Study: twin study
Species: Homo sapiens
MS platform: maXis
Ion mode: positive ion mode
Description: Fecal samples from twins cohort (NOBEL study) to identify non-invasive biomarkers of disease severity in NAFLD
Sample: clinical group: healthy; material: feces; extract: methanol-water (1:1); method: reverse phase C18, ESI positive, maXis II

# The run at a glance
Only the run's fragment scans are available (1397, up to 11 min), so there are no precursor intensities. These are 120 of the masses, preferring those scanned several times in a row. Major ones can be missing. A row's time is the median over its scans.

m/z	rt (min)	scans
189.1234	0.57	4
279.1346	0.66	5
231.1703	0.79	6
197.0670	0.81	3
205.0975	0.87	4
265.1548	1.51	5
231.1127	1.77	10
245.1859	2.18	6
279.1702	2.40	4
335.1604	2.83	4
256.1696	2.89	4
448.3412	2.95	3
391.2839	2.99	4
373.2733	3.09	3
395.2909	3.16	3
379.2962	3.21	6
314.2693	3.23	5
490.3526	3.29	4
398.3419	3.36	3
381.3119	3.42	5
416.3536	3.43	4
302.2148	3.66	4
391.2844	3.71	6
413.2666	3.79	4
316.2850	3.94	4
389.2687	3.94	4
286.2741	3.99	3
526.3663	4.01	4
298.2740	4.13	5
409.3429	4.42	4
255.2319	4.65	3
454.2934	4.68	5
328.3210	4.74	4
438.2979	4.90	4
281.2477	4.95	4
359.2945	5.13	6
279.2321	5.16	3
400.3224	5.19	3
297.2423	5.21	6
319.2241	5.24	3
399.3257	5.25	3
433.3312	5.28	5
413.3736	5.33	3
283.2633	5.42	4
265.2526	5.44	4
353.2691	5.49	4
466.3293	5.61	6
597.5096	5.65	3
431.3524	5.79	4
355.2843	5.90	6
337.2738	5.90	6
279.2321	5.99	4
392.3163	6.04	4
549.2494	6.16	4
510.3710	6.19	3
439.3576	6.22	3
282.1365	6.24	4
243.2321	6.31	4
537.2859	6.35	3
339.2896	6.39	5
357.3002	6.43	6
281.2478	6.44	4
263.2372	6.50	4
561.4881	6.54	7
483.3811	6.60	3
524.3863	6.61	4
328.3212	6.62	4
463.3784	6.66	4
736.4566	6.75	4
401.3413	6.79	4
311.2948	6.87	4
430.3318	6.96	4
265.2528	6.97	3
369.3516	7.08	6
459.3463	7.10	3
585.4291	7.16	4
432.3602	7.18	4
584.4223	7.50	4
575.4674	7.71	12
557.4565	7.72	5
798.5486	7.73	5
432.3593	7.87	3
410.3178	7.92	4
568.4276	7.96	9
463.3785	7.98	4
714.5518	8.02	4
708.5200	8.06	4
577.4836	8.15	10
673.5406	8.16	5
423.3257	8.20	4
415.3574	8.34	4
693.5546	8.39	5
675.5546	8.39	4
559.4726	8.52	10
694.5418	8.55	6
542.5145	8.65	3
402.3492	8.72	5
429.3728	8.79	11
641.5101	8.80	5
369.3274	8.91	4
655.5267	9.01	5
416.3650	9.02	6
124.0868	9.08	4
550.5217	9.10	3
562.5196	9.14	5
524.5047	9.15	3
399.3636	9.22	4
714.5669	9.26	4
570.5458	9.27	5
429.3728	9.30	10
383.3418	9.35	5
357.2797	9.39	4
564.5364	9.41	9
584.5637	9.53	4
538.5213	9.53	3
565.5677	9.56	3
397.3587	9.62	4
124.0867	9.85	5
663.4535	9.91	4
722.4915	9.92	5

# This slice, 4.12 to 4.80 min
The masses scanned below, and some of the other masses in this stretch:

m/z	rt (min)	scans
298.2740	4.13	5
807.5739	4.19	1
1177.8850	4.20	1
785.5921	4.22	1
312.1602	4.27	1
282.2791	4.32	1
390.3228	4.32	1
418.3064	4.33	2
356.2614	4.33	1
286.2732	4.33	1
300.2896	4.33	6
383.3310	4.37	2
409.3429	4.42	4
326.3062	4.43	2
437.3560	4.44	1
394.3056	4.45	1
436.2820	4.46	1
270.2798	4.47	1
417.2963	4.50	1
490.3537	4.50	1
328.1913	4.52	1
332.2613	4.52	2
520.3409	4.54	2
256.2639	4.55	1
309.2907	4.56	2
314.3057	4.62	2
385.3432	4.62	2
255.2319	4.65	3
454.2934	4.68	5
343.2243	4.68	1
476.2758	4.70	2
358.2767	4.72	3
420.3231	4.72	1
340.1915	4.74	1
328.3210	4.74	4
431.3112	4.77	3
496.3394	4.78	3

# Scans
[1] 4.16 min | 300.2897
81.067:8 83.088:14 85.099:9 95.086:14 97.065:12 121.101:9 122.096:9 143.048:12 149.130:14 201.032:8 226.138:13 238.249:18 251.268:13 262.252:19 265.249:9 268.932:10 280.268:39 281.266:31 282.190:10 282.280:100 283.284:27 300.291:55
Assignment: Ion formula C18H38NO2+; adduct and structure open.

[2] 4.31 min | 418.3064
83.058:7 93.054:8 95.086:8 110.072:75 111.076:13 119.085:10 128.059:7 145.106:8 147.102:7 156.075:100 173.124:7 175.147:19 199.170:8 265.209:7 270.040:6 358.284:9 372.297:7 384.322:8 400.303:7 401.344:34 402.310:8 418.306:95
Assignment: Likely formula C24H39N3O3 ([M+H]+, ion C24H40N3O3+).

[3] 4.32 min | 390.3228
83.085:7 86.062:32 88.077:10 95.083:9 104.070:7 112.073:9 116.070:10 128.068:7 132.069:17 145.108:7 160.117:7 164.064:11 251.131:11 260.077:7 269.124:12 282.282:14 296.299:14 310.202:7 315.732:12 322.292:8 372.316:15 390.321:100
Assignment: Small ions: 104.070 C4H10NO2+, 83.085 C6H11+.

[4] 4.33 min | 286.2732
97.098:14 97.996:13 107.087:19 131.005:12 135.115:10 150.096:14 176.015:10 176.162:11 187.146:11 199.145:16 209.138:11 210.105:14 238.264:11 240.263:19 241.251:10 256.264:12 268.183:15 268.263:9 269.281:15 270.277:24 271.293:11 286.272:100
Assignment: Precursor loses H2O to 268.263, CH3NO to 241.251.

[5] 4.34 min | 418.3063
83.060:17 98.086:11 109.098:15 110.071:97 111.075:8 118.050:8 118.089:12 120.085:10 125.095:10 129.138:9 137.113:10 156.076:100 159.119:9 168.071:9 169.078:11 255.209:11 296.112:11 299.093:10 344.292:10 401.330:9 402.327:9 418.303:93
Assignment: Small ions: 129.138 C7H17N2+, 118.050 C4H8NO3+, 110.071 C5H8N3+.

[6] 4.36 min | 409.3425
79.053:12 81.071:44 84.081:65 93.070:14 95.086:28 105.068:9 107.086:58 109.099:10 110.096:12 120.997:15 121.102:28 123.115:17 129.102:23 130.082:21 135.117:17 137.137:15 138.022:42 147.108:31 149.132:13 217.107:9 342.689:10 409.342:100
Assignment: Likely formula C24H44N2O3 ([M+H]+, ion C24H45N2O3+).

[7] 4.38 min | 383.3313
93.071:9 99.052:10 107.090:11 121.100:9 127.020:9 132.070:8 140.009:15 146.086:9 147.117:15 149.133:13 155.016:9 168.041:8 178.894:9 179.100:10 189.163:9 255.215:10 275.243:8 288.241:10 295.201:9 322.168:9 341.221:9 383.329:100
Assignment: Tentative composition C27H43O+.

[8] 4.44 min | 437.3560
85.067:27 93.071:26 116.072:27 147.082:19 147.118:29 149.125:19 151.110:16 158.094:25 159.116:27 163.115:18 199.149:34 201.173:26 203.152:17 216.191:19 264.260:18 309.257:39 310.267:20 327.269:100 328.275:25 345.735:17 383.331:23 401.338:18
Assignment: Small ions: 93.071 C7H9+.

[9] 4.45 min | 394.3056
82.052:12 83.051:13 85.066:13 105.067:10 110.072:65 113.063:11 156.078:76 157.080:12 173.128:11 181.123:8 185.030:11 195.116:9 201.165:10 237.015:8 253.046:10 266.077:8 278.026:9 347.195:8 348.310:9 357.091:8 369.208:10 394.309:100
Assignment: Tentative composition C22H40N3O3+. Confidence 0.56.
Assigned peaks: 110.072 = C5H8N3+ | 173.128 = C8H17N2O2+ | 181.123 = C11H17O2+ | 195.116 = C15H15+ | 394.309 = C22H40N3O3+ (precursor)

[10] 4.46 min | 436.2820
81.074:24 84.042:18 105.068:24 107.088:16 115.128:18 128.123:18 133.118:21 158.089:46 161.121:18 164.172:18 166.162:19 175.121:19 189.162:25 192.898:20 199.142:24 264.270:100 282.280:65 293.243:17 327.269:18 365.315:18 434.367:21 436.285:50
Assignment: No annotation.

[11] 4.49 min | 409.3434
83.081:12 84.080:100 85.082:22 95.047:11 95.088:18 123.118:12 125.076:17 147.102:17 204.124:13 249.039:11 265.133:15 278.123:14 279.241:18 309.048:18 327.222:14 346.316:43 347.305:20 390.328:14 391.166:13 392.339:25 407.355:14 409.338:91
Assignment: Small ions: 147.102 C7H15O3+, 123.118 C9H15+.

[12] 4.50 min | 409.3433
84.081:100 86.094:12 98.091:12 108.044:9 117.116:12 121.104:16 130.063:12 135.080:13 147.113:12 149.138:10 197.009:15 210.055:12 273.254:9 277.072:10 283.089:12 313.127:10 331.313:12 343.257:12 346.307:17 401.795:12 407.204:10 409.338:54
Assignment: Small ions: 147.113 C6H15N2O2+, 84.081 C5H10N+.

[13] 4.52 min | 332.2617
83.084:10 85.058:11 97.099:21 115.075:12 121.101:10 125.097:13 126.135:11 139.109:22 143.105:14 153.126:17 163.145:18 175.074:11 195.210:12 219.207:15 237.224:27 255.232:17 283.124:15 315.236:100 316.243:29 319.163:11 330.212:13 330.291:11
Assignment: Tentative composition C18H38NO2S+.

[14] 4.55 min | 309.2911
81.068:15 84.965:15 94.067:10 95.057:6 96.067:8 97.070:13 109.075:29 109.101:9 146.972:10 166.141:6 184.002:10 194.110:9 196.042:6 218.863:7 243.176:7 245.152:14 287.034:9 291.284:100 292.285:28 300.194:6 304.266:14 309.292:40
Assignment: Tentative composition C19H37N2O+. A better scan would help confirm this.

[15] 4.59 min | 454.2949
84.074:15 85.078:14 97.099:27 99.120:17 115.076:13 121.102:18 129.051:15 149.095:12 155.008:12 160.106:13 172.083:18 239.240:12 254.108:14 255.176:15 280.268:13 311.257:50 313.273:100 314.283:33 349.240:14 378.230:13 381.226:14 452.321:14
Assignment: Tentative composition C28H40NO4+.

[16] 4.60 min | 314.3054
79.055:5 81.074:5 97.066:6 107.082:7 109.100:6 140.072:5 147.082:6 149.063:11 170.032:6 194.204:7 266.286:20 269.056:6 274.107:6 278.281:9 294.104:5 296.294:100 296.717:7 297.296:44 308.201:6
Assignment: Likely formula C19H39NO2 ([M+H]+, ion C19H40NO2+). A better scan would help confirm this. Confidence 0.77.
Assigned peaks: 79.055 = C6H7+ | 296.294 = C19H38NO+ (loss of H2O)

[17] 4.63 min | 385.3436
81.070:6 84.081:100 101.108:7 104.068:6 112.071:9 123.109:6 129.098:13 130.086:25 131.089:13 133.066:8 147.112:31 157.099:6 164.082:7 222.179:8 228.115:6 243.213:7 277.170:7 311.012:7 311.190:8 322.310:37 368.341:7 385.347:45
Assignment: Tentatively Lys-C16:0, CCCCCCCCCCCCCCCC(=O)NC(CCCCN)C(=O)O or a related isomer (C22H44N2O3, [M+H]+). Confidence 0.56. Likely class: Carboxylic acids and derivatives.
Assigned peaks: 81.070 = C6H9+ | 84.081 = C5H10N+ | 101.108 = C5H13N2+ | 130.086 = C6H12NO2+ | 133.066 = C9H9O+ | 147.112 = C6H15N2O2+ | 322.310 = C21H40NO+ (loss of CH5NO2) | 385.347 = C22H45N2O3+ (precursor)
Possible structures for C22H44N2O3 [M+H]+ (probability): Lys-C16:0, CCCCCCCCCCCCCCCC(=O)NC(CCCCN)C(=O)O: 0.22 | 2-amino-6-(hexadecanoylamino)hexanoic acid, CCCCCCCCCCCCCCCC(=O)NCCCCC(N)C(=O)O: 0.07 | not listed: 0.71

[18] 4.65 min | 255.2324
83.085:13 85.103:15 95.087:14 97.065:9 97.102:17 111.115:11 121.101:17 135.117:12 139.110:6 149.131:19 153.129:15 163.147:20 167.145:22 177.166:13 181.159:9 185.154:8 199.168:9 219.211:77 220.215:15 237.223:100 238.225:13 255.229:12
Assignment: Ion formula C16H31O2+; adduct and structure open. A better scan would help confirm this.

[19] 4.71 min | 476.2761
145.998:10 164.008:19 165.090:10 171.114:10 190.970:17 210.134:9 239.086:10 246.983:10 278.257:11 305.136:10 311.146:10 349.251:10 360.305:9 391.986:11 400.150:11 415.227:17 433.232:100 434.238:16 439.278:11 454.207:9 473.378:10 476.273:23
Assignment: Tentatively the lipid LPE 16:0 (C21H44NO7P, [M+Na]+). Confidence 0.58.
Assigned peaks: 145.998 = C2H6NNaO3P+ | 164.008 = C2H8NNaO4P+ | 349.251 = C18H38O4P+ | 433.232 = C19H39NaO7P+ (loss of C2H5N) | 476.273 = C21H44NNaO7P+ (precursor)

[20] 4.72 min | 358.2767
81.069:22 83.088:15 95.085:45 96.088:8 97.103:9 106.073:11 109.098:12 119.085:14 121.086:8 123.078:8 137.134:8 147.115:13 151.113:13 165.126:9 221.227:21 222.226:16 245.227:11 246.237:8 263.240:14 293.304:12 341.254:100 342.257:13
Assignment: Tentative composition C20H40NO2S+. A better scan would help confirm this.

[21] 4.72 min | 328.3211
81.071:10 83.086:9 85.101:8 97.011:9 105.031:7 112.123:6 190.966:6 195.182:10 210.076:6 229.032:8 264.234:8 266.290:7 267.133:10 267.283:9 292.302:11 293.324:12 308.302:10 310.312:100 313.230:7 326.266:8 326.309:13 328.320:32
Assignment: Ion formula C20H42NO2+; adduct and structure open. Confidence 1.00.
Assigned peaks: 83.086 = C6H11+ | 85.101 = C6H13+ | 310.312 = C20H40NO+ (loss of H2O) | 328.320 = C20H42NO2+ (precursor)

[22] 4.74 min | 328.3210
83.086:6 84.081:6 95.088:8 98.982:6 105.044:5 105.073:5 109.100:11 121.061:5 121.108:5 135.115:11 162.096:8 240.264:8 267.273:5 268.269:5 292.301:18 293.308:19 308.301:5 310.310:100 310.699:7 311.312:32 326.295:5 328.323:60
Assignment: Likely formula C20H41NO2 ([M+H]+, ion C20H42NO2+). Confidence 0.79.
Assigned peaks: 83.086 = C6H11+ | 84.081 = C5H10N+ | 292.301 = C20H38N+ (loss of 2 H2O) | 310.310 = C20H40NO+ (loss of H2O) | 328.323 = C20H42NO2+ (precursor)
Possible structures for C20H41NO2 [M+H]+ (probability): N,N-Dimethylsphingosine, CCCCCCCCCCCCCC=CC(O)C(CO)N(C)C: 0.04 | NAE 18:0, CCCCCCCCCCCCCCCCCC(=O)NCCO: 0.03 | not listed: 0.93

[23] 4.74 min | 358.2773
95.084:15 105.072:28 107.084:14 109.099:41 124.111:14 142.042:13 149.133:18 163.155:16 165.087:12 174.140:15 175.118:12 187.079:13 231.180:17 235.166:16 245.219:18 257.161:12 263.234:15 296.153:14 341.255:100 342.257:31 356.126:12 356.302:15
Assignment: Tentative composition C20H40NO2S+. A better scan would help confirm this.

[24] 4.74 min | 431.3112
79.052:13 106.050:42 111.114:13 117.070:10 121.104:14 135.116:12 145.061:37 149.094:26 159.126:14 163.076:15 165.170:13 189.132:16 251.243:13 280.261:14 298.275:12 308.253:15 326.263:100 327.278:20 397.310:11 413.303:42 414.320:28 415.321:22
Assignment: Tentative composition C22H43N2O6+. Some main peaks are unassigned, so the spectrum may be mixed.

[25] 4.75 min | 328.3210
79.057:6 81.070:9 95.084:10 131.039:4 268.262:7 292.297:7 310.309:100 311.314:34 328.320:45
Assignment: Tentative composition C20H42NO2+.

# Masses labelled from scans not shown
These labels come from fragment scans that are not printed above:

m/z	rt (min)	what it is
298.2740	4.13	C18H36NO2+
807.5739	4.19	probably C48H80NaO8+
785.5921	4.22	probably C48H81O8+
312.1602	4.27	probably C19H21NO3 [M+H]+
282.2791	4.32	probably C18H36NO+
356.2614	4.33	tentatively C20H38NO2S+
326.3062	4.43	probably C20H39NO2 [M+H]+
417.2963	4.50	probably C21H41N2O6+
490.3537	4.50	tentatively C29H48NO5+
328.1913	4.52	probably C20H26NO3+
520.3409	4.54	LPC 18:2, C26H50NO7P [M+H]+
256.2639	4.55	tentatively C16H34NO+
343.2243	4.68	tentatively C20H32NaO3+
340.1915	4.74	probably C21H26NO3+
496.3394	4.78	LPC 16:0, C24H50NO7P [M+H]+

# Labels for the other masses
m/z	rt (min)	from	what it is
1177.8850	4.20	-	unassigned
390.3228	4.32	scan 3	unassigned
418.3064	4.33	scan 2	probably C24H39N3O3 [M+H]+
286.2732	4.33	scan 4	unassigned
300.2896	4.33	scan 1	probably C18H38NO2+
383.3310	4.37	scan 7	tentatively C27H43O+
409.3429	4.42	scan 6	probably C24H44N2O3 [M+H]+
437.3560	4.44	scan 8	unassigned
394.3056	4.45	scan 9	tentatively C22H40N3O3+
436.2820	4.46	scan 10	unassigned
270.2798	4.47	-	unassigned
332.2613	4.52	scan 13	tentatively C18H38NO2S+
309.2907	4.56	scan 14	tentatively C19H37N2O+
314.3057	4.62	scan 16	probably C19H39NO2 [M+H]+
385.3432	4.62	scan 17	tentatively Lys-C16:0 or an isomer, C22H44N2O3 [M+H]+
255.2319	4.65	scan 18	probably C16H31O2+
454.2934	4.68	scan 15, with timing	tentatively C28H40NO4+, though it may just be [M+H]+ of the molecule that gives 476.2758 (tentatively LPE 16:0)
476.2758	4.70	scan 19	tentatively LPE 16:0, C21H44NO7P [M+Na]+
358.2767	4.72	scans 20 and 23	tentatively C20H40NO2S+
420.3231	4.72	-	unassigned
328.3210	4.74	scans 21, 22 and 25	probably C20H41NO2 [M+H]+
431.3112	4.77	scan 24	tentatively C22H43N2O6+ (the spectrum may be mixed)